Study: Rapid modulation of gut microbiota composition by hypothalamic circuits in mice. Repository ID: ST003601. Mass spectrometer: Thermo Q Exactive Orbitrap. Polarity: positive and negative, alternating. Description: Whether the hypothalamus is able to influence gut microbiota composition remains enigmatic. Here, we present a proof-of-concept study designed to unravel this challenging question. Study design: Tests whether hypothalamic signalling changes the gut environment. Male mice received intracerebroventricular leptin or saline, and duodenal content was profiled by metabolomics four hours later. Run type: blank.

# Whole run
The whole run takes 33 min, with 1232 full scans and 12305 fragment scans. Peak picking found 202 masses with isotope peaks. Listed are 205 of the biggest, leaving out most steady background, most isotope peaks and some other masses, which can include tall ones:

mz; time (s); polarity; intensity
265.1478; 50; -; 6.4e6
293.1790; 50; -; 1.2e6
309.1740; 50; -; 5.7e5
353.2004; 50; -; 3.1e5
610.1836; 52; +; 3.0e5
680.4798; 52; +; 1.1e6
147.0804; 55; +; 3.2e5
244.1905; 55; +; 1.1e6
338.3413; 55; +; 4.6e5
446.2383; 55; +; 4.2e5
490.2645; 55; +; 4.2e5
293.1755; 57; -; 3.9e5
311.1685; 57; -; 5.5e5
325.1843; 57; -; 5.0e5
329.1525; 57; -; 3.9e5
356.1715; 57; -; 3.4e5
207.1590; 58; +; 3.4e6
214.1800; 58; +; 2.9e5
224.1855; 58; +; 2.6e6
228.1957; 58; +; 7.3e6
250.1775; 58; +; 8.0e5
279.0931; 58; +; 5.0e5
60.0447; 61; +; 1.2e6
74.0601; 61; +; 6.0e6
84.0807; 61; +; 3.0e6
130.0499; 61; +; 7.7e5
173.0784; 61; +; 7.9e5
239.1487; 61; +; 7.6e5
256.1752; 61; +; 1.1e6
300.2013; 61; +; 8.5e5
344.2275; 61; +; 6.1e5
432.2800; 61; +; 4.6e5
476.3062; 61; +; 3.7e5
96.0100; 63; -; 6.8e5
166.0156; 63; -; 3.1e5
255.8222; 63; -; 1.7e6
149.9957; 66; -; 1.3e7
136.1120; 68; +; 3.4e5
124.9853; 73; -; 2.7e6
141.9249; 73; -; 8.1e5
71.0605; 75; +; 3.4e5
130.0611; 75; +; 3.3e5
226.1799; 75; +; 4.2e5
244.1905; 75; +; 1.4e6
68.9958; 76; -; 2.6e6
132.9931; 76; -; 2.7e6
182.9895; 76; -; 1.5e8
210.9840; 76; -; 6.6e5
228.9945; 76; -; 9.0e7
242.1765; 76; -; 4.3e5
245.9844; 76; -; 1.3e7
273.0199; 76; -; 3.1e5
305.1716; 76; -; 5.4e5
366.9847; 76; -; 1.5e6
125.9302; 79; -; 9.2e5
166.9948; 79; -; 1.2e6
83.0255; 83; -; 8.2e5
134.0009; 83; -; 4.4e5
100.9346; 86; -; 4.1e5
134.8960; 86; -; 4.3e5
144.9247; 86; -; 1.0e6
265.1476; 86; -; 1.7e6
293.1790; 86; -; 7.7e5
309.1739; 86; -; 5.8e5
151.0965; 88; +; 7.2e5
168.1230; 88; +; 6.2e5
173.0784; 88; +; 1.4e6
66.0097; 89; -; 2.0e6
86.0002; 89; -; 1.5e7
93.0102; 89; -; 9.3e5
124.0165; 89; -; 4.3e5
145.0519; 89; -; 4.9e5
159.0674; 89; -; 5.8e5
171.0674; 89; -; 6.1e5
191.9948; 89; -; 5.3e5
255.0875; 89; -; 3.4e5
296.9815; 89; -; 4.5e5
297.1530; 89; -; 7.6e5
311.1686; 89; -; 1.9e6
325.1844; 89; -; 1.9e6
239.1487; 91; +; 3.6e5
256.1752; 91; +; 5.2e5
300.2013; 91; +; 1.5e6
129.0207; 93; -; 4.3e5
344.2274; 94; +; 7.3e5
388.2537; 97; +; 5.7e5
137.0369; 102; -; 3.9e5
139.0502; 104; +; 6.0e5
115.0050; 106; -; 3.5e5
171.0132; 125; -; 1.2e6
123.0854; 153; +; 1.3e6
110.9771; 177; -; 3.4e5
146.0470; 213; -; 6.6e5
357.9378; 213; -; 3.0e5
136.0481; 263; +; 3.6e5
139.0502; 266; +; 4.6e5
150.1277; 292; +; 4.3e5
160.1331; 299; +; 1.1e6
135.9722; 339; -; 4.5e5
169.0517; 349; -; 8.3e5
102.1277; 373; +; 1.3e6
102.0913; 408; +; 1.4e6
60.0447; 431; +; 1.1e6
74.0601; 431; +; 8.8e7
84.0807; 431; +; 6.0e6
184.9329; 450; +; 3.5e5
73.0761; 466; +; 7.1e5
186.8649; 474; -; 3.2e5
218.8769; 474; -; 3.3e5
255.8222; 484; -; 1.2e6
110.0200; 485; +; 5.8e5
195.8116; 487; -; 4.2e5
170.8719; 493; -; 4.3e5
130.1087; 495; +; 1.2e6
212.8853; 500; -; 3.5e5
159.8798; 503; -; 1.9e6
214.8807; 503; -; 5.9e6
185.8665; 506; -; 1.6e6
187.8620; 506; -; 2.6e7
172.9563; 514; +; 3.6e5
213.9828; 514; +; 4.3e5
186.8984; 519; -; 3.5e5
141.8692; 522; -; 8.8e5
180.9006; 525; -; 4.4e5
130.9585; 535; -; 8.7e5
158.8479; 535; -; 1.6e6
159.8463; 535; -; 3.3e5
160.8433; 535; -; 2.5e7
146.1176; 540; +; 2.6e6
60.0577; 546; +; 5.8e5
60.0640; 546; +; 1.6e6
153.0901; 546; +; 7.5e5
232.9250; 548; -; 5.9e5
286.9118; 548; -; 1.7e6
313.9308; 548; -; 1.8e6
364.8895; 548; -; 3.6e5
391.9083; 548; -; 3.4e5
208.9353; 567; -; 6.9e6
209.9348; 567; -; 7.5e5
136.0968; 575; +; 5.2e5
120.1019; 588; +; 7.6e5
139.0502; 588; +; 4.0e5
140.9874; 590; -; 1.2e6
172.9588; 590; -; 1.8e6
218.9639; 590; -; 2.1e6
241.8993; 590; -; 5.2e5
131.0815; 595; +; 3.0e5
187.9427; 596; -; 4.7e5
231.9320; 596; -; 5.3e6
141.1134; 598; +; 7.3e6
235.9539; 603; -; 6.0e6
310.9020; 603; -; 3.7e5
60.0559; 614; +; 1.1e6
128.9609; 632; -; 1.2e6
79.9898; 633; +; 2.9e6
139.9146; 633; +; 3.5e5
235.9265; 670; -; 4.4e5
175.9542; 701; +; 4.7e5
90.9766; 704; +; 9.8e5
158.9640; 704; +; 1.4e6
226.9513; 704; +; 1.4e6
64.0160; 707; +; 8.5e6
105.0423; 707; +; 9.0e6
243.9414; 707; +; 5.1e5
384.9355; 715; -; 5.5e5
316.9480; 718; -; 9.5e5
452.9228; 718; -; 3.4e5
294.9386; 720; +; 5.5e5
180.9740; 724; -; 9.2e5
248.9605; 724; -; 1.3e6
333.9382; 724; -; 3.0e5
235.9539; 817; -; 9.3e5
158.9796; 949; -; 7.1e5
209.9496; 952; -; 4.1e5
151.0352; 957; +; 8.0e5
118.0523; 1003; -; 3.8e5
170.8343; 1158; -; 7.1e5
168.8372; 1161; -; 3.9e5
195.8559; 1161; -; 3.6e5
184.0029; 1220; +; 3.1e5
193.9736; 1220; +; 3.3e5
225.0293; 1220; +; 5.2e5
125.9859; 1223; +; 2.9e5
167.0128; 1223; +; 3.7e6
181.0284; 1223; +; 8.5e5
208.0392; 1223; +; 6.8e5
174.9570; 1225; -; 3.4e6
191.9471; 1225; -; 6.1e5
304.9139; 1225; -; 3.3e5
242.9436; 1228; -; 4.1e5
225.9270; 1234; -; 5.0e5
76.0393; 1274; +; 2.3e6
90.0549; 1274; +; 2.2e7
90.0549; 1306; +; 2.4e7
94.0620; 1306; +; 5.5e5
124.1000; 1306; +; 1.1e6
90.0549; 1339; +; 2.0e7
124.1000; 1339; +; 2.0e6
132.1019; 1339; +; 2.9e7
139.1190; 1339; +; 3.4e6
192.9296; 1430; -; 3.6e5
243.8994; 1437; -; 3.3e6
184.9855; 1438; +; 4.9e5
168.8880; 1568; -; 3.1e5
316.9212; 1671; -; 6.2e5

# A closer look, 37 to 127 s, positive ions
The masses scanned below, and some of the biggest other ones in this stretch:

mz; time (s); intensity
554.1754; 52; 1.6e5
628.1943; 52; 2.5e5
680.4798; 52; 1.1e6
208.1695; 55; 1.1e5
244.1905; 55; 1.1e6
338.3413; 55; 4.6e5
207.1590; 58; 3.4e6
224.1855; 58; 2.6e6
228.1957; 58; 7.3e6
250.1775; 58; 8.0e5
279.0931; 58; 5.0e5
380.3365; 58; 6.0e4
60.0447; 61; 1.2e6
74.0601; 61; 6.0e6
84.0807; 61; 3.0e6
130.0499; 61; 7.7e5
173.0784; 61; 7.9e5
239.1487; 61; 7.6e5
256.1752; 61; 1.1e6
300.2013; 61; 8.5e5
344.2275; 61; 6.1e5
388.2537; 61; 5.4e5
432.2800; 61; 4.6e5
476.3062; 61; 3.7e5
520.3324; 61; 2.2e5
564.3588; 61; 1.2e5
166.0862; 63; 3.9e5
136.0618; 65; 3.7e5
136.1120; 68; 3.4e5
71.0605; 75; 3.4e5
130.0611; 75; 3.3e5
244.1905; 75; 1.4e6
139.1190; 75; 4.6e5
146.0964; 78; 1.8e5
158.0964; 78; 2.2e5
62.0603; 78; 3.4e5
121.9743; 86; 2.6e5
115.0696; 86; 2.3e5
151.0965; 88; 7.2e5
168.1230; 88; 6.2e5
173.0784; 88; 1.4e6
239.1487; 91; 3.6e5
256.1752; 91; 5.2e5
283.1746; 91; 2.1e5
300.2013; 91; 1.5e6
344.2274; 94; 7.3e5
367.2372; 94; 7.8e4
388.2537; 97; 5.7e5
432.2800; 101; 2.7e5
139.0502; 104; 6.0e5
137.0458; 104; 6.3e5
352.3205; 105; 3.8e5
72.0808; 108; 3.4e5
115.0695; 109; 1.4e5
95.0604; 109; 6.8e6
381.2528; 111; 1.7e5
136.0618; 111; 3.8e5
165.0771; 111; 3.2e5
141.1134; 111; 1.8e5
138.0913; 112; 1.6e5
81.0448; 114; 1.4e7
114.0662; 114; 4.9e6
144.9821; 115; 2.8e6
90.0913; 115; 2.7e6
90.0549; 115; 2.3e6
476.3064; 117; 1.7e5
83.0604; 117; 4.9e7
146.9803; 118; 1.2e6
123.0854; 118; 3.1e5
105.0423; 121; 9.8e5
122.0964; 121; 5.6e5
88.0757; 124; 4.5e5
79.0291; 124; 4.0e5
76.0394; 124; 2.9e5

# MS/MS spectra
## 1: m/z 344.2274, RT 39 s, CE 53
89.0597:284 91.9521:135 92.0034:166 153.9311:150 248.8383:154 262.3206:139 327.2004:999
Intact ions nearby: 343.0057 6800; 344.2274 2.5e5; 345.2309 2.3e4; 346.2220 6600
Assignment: Composition C14H34NO8+; not identified further. This scan alone may not settle the call.

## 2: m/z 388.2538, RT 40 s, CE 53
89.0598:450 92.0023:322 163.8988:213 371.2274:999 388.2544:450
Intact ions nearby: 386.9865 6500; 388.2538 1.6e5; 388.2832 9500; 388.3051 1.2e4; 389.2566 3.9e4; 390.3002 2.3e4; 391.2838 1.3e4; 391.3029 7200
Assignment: Tentatively Octaethylene glycol, OCCOCCOCCOCCOCCOCCOCCOCCO (C16H34O9, [M+NH4]+).
Annotated peaks:
- 89.0598 C4H9O2+
- 371.2274 C16H35O9+ (loss of NH3)
- 388.2544 precursor
Candidates for C16H34O9 [M+NH4]+, with the chance of each:
- Octaethylene glycol, OCCOCCOCCOCCOCCOCCOCCOCCO: 0.65
- none of these: 0.35

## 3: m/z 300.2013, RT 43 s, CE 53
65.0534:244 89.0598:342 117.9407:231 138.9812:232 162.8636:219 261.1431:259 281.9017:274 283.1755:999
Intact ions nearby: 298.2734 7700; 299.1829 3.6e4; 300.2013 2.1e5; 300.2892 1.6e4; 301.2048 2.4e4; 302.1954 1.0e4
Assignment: Composition C12H30NO7+; not identified further. This scan alone may not settle the call. Much of the strong signal is not assigned to this ion.

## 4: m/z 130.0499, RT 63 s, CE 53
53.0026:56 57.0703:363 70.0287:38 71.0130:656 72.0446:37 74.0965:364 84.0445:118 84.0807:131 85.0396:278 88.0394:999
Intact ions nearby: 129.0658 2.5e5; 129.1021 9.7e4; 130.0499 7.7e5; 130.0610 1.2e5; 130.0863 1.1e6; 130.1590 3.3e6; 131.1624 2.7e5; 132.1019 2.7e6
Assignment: Ion C5H8NO3+, likely [M+H]+ of C5H7NO3; structure open. The spectrum may be mixed.
Annotated peaks:
- 53.0026 C3HO+ (loss of C2H7NO2)
- 71.0130 C3H3O2+ (loss of C2H5NO)
- 84.0445 C4H6NO+ (loss of CH2O2)
- 88.0394 C3H6NO2+ (loss of C2H2O)

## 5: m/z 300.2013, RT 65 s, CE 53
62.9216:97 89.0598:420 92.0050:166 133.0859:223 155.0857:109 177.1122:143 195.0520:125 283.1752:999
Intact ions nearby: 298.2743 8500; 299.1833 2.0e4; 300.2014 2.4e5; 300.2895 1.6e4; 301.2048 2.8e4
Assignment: [M+NH4]+ of C12H26O7; probably Hexaethylene glycol, OCCOCCOCCOCCOCCOCCO or a near isomer.
Annotated peaks:
- 89.0598 C4H9O2+
- 133.0859 C6H13O3+
- 283.1752 C12H27O7+ (loss of NH3)
Candidates for C12H26O7 [M+NH4]+, with the chance of each:
- Hexaethylene glycol, OCCOCCOCCOCCOCCOCCO: 0.46
- none of these: 0.54

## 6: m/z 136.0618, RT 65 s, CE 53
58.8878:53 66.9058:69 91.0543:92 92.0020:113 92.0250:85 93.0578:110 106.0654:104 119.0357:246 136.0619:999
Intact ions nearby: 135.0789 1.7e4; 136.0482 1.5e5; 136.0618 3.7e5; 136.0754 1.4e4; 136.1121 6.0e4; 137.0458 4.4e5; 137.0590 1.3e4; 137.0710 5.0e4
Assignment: Best ion formula, uncertain: C5H6N5+.

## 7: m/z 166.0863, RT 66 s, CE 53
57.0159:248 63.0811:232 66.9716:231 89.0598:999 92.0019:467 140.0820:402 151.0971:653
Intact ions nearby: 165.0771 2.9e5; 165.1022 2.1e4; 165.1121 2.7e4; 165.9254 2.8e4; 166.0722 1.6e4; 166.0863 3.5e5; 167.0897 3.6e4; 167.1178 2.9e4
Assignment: Best ion formula, uncertain: C9H12NO2+.

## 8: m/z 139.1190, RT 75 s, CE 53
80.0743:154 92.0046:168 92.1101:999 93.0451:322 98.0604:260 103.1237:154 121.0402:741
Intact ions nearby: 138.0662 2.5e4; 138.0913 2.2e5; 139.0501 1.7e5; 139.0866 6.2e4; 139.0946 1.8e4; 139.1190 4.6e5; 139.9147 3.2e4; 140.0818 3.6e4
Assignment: Unknown.

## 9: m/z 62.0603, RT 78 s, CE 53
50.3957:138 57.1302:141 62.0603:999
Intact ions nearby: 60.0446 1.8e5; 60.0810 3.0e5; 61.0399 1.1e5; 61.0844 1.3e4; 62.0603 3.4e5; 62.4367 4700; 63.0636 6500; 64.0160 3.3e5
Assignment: Composition C2H8NO+; not identified further. Possibly formed in the source.

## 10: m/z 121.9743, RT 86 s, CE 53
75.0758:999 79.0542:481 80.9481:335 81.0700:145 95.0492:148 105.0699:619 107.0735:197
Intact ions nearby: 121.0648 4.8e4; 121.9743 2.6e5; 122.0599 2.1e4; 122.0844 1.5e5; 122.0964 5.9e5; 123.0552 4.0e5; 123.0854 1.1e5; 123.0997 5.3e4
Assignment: Not annotated. The spectrum may be mixed.

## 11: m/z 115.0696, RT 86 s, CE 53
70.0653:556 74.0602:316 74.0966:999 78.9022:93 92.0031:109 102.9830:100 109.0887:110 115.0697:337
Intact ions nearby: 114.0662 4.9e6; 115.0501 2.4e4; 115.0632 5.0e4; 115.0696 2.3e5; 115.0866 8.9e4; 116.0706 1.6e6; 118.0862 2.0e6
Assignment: Best ion formula, uncertain: C4H8N3O+. The selected precursor is its M+1 isotope peak.

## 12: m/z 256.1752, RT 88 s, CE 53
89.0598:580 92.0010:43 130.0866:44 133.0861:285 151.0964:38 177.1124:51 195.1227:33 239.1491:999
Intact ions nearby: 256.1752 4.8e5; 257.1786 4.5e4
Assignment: [M+NH4]+ of C10H22O6: pentaethylene glycol, OCCOCCOCCOCCOCCO. Class: Organooxygen compounds.
Annotated peaks:
- 89.0598 C4H9O2+ from *CCOCCO
- 133.0861 C6H13O3+ from *CCOCCOCCO
- 177.1124 C8H17O4+ from *CCOCCOCCOCCO
- 239.1491 C10H23O6+ (loss of NH3)
Candidates for C10H22O6 [M+NH4]+, with the chance of each:
- pentaethylene glycol, OCCOCCOCCOCCOCCO: 0.90
- none of these: 0.10

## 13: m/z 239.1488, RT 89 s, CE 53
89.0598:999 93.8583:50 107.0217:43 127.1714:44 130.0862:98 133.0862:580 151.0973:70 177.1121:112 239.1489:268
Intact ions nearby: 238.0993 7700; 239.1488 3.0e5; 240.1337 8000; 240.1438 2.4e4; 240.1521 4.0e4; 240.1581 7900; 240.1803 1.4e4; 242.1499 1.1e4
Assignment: Comes out with scan 12, and the two masses fit one molecule, C10H22O6, as [M+NH4]+ there and [M+H]+ here. Likely pentaethylene glycol, OCCOCCOCCOCCOCCO (C10H22O6, [M+H]+).
Annotated peaks:
- 89.0598 C4H9O2+ from *CCOCCO
- 133.0862 C6H13O3+ from *CCOCCOCCO
- 151.0973 C6H15O4+ from *OCCOCCOCCO
- 177.1121 C8H17O4+ from *CCOCCOCCOCCO
- 239.1489 precursor
Candidates for C10H22O6 [M+H]+, with the chance of each:
- pentaethylene glycol, OCCOCCOCCOCCOCCO: 0.88
- none of these: 0.12

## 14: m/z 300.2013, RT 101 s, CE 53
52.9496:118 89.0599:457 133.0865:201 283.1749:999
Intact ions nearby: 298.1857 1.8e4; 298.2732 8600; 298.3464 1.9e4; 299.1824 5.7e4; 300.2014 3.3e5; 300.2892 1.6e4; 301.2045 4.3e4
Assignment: Best ion formula, uncertain: C12H30NO7+.
Annotated peaks:
- 89.0599 C4H9O2+
- 133.0865 C6H13O3+
- 283.1749 C12H27O7+ (loss of NH3)
Candidates for C12H26O7 [M+NH4]+, with the chance of each:
- Hexaethylene glycol, OCCOCCOCCOCCOCCOCCO: 0.32
- none of these: 0.68

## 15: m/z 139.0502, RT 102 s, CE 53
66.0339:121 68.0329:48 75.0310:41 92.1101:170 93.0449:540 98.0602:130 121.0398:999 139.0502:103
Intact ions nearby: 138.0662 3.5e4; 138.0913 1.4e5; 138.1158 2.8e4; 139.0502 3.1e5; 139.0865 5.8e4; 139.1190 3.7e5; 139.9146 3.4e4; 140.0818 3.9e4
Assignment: [M+H]+ of C6H6N2O2; probably Urocanic acid, O=C(O)C=Cc1cnc[nH]1 or a near isomer. The spectrum may be mixed.
Annotated peaks:
- 66.0339 C4H4N+ (loss of C2H3NO2)
- 93.0449 C5H5N2+ (loss of CH2O2)
- 121.0398 C6H5N2O+ (loss of H2O)
- 139.0502 precursor
Candidates for C6H6N2O2 [M+H]+, with the chance of each:
- Urocanic acid, O=C(O)C=Cc1cnc[nH]1: 0.38
- none of these: 0.62

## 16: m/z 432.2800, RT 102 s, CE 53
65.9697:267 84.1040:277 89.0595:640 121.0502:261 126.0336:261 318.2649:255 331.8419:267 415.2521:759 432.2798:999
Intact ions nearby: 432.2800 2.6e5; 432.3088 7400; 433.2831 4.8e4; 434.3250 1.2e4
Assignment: Best ion formula, uncertain: C18H42NO10+. This scan alone may not settle the call.

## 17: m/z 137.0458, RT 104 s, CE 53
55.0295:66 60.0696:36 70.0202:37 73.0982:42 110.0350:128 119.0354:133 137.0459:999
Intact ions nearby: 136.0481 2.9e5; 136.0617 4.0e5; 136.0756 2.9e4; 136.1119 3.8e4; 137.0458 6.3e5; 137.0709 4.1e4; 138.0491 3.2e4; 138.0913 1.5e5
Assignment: Tentatively Allopurinol, Oc1ncnc2n[nH]cc12 (C5H4N4O, [M+H]+).
Annotated peaks:
- 55.0295 C2H3N2+ (loss of C3H2N2O)
- 110.0350 C4H4N3O+ (loss of HCN)
- 119.0354 C5H3N4+ (loss of H2O)
- 137.0459 precursor
Candidates for C5H4N4O [M+H]+, with the chance of each:
- Allopurinol, Oc1ncnc2n[nH]cc12: 0.56
- Hypoxanthine, Oc1ncnc2nc[nH]c12: 0.05
- 9-oxa-1,3,5,8-tetrazatricyclo[6.1.1.02,7]deca-2,4,6-triene, c1ncc2c(n1)N1CN2O1: 0.03
- none of these: 0.36

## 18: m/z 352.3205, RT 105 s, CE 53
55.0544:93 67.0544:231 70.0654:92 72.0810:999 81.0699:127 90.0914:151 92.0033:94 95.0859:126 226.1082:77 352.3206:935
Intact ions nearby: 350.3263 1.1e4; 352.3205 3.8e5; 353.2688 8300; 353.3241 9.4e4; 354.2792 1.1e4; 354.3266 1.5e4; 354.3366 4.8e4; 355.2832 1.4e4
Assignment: Tentatively 2-(dimethylamino)ethyl (9Z,12Z)-octadeca-9,12-dienoate, CCCCCC=CCC=CCCCCCCCC(=O)OCCN(C)C or a related isomer (C22H41NO2, [M+H]+).
Annotated peaks:
- 55.0544 C4H7+
- 67.0544 C5H7+
- 70.0654 C4H8N+
- 72.0810 C4H10N+
- 81.0699 C6H9+
- 90.0914 C4H12NO+
- 95.0859 C7H11+
- 352.3206 precursor

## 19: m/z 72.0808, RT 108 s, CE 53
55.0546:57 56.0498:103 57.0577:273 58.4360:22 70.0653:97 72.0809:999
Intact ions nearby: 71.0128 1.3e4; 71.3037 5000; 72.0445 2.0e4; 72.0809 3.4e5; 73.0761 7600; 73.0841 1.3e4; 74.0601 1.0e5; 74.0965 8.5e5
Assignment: Composition C4H10N+; not identified further. Possibly formed in the source.
Annotated peaks:
- 55.0546 C4H7+ (loss of NH3)
- 56.0498 C3H6N+ (loss of CH4)
- 72.0809 precursor

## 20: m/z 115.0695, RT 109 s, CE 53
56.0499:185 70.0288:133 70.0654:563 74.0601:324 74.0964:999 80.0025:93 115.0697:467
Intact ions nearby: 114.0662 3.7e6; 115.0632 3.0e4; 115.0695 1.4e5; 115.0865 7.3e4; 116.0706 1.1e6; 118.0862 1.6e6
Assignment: Composition C4H8N3O+; not identified further. The selected precursor is its M+1 isotope peak.

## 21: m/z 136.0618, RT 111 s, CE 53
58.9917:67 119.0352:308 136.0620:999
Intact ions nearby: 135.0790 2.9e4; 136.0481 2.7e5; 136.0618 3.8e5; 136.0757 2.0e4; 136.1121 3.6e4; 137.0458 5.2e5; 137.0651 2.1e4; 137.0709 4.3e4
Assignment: Composition C5H6N5+; not identified further. This scan alone may not settle the call.
Annotated peaks:
- 119.0352 C5H3N4+ (loss of NH3)
- 136.0620 precursor

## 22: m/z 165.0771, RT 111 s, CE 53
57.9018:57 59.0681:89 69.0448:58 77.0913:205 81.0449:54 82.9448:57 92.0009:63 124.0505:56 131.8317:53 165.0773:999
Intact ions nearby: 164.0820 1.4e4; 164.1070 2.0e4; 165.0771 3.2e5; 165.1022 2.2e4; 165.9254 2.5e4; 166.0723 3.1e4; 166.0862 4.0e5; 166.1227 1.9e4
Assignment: Ion C7H9N4O+, likely [M+H]+ of C7H8N4O; structure open.

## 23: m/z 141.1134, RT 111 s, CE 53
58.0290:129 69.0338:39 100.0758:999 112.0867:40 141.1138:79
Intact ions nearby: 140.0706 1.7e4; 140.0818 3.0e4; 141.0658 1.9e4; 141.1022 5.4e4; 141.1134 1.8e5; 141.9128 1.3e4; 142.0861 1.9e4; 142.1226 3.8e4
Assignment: Best ion formula, uncertain: C6H13N4+.

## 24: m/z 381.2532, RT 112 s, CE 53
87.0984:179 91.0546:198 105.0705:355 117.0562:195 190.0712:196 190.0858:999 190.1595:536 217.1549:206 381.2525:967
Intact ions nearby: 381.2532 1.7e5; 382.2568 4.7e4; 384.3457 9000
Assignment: Ion C24H33N2O2+, likely [M+H]+ of C24H32N2O2; structure open.
Annotated peaks:
- 91.0546 C7H7+
- 105.0705 C8H9+
- 190.0858 C11H12NO2+
- 190.1595 C13H20N+
- 381.2525 precursor
Candidates for C24H32N2O2 [M+H]+, with the chance of each:
- CCC(Cc1ccc(C)cc1)(C(=O)c1ccc(N2CCOCC2)cc1)N(C)C: 0.43
- CC(C)C(Cc1ccccc1)(C(=O)c1ccc(N2CCOCC2)cc1)N(C)C: 0.13
- CCN(C)C(CC)(Cc1ccccc1)C(=O)c1ccc(N2CCOCC2)cc1: 0.03
- none of these: 0.41

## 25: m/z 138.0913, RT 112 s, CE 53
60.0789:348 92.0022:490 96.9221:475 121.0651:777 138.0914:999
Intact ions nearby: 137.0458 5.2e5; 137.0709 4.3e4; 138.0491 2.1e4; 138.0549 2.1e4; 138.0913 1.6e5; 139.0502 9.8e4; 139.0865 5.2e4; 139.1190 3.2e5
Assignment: Composition C8H12NO+; not identified further.

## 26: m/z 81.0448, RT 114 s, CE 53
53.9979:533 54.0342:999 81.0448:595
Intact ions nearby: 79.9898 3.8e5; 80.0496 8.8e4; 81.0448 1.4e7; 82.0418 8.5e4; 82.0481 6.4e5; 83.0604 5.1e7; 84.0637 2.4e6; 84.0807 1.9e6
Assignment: Ion C4H5N2+, likely [M+H]+ of C4H4N2; structure open.
Annotated peaks:
- 54.0342 C3H4N+ (loss of HCN)
- 81.0448 precursor
Candidates for C4H4N2 [M+H]+, with the chance of each:
- Pyrimidine, c1cncnc1: 0.15
- Pyridazine, c1ccnnc1: 0.07
- Pyrazine, c1cnccn1: 0.07
- none of these: 0.71

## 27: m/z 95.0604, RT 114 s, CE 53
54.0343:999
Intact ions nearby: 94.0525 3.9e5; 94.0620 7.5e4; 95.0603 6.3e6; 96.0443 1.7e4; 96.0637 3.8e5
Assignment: Composition C5H7N2+; not identified further.
Annotated peaks:
- 54.0343 C3H4N+ (loss of C2H3N)

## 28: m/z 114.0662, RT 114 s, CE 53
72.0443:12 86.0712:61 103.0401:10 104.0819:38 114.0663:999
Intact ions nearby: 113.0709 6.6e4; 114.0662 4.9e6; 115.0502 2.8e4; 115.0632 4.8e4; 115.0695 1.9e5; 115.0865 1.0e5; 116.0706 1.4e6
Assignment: Ion C4H8N3O+, likely [M+H]+ of C4H7N3O; structure open.
Annotated peaks:
- 72.0443 C3H6NO+ (loss of CH2N2)
- 86.0712 C3H8N3+ (loss of CO)
- 114.0663 precursor

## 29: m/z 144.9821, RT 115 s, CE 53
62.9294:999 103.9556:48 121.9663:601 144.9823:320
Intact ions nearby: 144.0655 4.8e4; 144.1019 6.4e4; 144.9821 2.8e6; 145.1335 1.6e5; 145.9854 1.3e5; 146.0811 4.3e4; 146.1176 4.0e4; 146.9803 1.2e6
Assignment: Likely inorganic or metal-containing ion.

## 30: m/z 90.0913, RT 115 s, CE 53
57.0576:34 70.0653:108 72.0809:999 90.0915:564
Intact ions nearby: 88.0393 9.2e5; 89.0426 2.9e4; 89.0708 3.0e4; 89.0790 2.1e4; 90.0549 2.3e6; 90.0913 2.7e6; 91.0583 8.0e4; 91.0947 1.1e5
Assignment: Likely Dimethylethanolamine, CN(C)CCO (C4H11NO, [M+H]+).
Annotated peaks:
- 72.0809 C4H10N+ (loss of H2O)
- 90.0915 precursor
Candidates for C4H11NO [M+H]+, with the chance of each:
- Dimethylethanolamine, CN(C)CCO: 0.77
- none of these: 0.23

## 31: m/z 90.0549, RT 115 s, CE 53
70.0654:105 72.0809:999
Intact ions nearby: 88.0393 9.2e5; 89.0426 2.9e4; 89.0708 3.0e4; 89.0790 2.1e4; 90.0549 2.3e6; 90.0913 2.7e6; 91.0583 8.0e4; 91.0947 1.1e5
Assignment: Composition C3H8NO2+; not identified further. Much of the strong signal is not assigned to this ion. The spectrum may be mixed.

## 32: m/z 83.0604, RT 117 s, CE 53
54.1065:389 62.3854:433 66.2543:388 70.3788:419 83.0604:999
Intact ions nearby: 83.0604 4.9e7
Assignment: Composition C4H7N2+; not identified further. This scan alone may not settle the call. Much of the strong signal is not assigned to this ion.

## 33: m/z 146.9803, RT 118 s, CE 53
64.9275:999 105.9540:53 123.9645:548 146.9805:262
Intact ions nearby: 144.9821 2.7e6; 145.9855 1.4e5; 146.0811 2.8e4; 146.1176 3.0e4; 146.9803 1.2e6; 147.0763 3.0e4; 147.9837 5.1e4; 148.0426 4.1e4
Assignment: Likely inorganic or metal-containing ion.

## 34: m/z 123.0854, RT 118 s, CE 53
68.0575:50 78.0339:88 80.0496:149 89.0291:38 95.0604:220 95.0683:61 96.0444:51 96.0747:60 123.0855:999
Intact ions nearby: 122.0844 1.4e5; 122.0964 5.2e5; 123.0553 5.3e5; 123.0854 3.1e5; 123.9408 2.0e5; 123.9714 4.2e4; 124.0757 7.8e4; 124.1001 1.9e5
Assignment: No annotation. The spectrum may be mixed.

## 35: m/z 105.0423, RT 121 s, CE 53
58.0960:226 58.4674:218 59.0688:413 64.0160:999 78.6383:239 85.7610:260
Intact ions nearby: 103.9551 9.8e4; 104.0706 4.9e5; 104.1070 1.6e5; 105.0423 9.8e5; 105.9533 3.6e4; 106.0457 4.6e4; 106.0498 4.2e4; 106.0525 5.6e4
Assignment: Best ion formula, uncertain: C4H6N2Na+. Much of the strong signal is not assigned to this ion.

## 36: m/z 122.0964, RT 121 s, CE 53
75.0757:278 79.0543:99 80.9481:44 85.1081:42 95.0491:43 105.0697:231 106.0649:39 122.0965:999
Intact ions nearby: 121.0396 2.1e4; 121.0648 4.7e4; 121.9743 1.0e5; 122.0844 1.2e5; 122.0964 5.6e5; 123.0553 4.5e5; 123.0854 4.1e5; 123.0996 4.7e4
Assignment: Tentatively Phenethylamine, NCCc1ccccc1 (C8H11N, [M+H]+).

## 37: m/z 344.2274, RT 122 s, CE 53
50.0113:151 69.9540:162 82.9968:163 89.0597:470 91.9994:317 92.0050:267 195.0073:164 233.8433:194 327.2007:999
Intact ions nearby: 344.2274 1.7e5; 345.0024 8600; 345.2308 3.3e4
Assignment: Composition C14H34NO8+; not identified further. This scan alone may not settle the call.

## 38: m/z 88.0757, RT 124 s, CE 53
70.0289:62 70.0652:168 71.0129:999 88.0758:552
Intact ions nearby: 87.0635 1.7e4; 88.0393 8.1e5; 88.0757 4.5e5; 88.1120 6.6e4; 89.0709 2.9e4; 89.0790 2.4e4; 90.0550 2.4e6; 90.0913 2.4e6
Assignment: Composition C4H10NO+; not identified further. This scan alone may not settle the call. Much of the strong signal is not assigned to this ion. The spectrum may be mixed.

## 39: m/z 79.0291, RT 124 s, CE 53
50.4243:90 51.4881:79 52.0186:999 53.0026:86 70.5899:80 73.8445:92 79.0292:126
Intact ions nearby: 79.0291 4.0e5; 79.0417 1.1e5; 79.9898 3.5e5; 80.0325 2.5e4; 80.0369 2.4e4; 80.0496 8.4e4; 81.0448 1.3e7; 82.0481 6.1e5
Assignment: Ion C4H3N2+, likely [M+H]+ of C4H2N2; structure open.
Annotated peaks:
- 52.0186 C3H2N+ (loss of HCN)
- 79.0292 precursor

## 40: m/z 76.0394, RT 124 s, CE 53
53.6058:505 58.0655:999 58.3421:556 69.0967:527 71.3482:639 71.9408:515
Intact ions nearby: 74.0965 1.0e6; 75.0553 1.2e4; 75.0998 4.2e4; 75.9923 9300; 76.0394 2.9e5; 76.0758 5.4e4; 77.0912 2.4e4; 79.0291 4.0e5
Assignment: Composition C2H6NO2+; not identified further. Possibly formed in the source. Much of the strong signal is not assigned to this ion.

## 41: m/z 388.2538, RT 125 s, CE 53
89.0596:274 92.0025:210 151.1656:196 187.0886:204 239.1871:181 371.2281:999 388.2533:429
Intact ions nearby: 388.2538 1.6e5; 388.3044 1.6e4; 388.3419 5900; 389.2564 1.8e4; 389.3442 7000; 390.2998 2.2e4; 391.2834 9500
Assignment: [M+NH4]+ of C16H34O9; probably Octaethylene glycol, OCCOCCOCCOCCOCCOCCOCCOCCO or a near isomer.
Annotated peaks:
- 89.0596 C4H9O2+
- 371.2281 C16H35O9+ (loss of NH3)
- 388.2533 precursor
Candidates for C16H34O9 [M+NH4]+, with the chance of each:
- Octaethylene glycol, OCCOCCOCCOCCOCCOCCOCCOCCO: 0.36
- none of these: 0.64

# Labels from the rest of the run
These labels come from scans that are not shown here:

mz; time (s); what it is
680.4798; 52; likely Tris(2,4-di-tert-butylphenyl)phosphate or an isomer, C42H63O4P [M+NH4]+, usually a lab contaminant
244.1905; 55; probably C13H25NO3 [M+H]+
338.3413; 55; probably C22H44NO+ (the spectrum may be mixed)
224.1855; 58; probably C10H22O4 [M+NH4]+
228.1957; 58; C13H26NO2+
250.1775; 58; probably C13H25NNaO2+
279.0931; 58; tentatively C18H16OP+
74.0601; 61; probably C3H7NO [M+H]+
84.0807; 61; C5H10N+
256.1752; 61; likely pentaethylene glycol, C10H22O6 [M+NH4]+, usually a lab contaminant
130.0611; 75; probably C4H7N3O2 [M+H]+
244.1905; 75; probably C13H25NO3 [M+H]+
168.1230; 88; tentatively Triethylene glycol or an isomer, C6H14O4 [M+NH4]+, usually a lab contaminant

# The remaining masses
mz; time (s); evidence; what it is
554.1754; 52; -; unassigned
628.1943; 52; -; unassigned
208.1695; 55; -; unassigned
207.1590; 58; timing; probably [M+H]+ of the molecule that gives 224.1855 (C10H22O4)
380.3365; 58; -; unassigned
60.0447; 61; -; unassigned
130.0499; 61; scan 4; probably C5H7NO3 [M+H]+ (the spectrum may be mixed)
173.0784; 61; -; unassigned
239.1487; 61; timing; probably [M+H]+ of the molecule that gives 256.1752 (likely pentaethylene glycol), usually a lab contaminant
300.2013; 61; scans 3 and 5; likely Hexaethylene glycol or an isomer, C12H26O7 [M+NH4]+, usually a lab contaminant
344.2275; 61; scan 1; probably C14H34NO8+, in a PEG-type series, so probably a contaminant
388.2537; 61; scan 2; tentatively Octaethylene glycol, C16H34O9 [M+NH4]+, usually a lab contaminant
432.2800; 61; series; probably a PEG-type polymer or detergent, in a series with steps of C2H4O
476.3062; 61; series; probably a PEG-type polymer or detergent, in a series with steps of C2H4O
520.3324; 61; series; probably a PEG-type polymer or detergent, in a series with steps of C2H4O
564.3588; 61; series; probably a PEG-type polymer or detergent, in a series with steps of C2H4O
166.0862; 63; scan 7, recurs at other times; tentatively C9H12NO2+ (perhaps background, or a peak's tail)
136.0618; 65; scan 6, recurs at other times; tentatively C5H6N5+ (perhaps background, or a peak's tail)
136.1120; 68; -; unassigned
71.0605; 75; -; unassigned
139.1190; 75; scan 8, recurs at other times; unassigned (perhaps background, or a peak's tail)
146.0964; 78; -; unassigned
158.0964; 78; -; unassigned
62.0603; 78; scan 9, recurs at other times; probably C2H8NO+ (perhaps background, or a peak's tail)
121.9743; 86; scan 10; unassigned
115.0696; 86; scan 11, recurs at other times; perhaps an isotope peak of C4H8N3O+ (perhaps background, or a peak's tail)
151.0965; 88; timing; probably [M+H]+ of the molecule that gives 168.1230 (tentatively Triethylene glycol or an isomer), usually a lab contaminant
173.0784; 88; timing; probably [M+Na]+ of the molecule that gives 168.1230 (tentatively Triethylene glycol or an isomer), usually a lab contaminant
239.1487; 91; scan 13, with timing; probably [M+H]+ of the molecule that gives 256.1752 (pentaethylene glycol), usually a lab contaminant
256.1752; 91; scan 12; pentaethylene glycol, C10H22O6 [M+NH4]+, usually a lab contaminant
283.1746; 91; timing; probably an in-source fragment of the molecule that gives 300.2013 (tentatively C12H30NO7+), in a PEG-type series, so probably a contaminant
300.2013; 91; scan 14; tentatively C12H30NO7+, in a PEG-type series, so probably a contaminant
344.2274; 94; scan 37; probably C14H34NO8+, in a PEG-type series, so probably a contaminant
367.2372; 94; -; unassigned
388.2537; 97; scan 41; likely Octaethylene glycol or an isomer, C16H34O9 [M+NH4]+, usually a lab contaminant
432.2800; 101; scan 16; tentatively C18H42NO10+
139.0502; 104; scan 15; likely Urocanic acid or an isomer, C6H6N2O2 [M+H]+ (the spectrum may be mixed)
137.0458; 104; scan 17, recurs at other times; tentatively Allopurinol, C5H4N4O [M+H]+ (perhaps background, or a peak's tail)
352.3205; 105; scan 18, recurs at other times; tentatively 2-(dimethylamino)ethyl (9Z,12Z)-octadeca-9,12-dienoate or an isomer, C22H41NO2 [M+H]+ (perhaps background, or a peak's tail)
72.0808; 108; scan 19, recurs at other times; C4H10N+ (perhaps background, or a peak's tail)
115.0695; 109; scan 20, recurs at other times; perhaps an isotope peak of C4H8N3O+ (perhaps background, or a peak's tail)
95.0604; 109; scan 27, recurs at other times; C5H7N2+ (perhaps background, or a peak's tail)
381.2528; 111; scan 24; probably C24H32N2O2 [M+H]+
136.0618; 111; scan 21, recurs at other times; probably C5H6N5+ (perhaps background, or a peak's tail)
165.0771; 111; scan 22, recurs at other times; probably C7H8N4O [M+H]+ (perhaps background, or a peak's tail)
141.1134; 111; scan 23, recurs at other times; tentatively C6H13N4+ (perhaps background, or a peak's tail)
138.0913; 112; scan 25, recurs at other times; probably C8H12NO+ (perhaps background, or a peak's tail)
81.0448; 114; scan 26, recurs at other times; probably C4H4N2 [M+H]+ (perhaps background, or a peak's tail)
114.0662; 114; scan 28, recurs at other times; probably C4H7N3O [M+H]+ (perhaps background, or a peak's tail)
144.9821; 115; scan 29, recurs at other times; probably an inorganic or metal-containing ion (perhaps background, or a peak's tail)
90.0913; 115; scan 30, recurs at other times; likely Dimethylethanolamine, C4H11NO [M+H]+ (perhaps background, or a peak's tail)
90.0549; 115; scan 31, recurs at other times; probably C3H8NO2+ (the spectrum may be mixed) (perhaps background, or a peak's tail)
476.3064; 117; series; probably a PEG-type polymer or detergent, in a series with steps of C2H4O
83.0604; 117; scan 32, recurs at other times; probably C4H7N2+ (the spectrum may be mixed) (perhaps background, or a peak's tail)
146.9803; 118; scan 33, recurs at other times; probably an inorganic or metal-containing ion (perhaps background, or a peak's tail)
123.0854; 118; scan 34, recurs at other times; unassigned (perhaps background, or a peak's tail)
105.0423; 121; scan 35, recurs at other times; tentatively C4H6N2Na+ (the spectrum may be mixed) (perhaps background, or a peak's tail)
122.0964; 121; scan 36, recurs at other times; tentatively Phenethylamine, C8H11N [M+H]+ (perhaps background, or a peak's tail)
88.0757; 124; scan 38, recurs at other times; probably C4H10NO+ (the spectrum may be mixed) (perhaps background, or a peak's tail)
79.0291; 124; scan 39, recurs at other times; probably C4H2N2 [M+H]+ (perhaps background, or a peak's tail)
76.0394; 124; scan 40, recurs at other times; probably C2H6NO2+ (the spectrum may be mixed) (perhaps background, or a peak's tail)

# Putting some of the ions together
- At 58 s, 2 masses probably come from one molecule, C10H22O4: 224.1855 [M+NH4]+ and 207.1590 [M+H]+.
- At 61 s, 2 masses probably come from one molecule, likely pentaethylene glycol (C10H22O6), usually a lab contaminant: 256.1752 [M+NH4]+ and 239.1487 [M+H]+.
- At 88 s, 3 masses probably come from one molecule, tentatively Triethylene glycol or an isomer (C6H14O4), usually a lab contaminant: 168.1230 [M+NH4]+, 151.0965 [M+H]+ and 173.0784 [M+Na]+.
- At 91 s, 2 masses probably come from one molecule, pentaethylene glycol (C10H22O6), usually a lab contaminant: 256.1752 [M+NH4]+ and 239.1487 [M+H]+.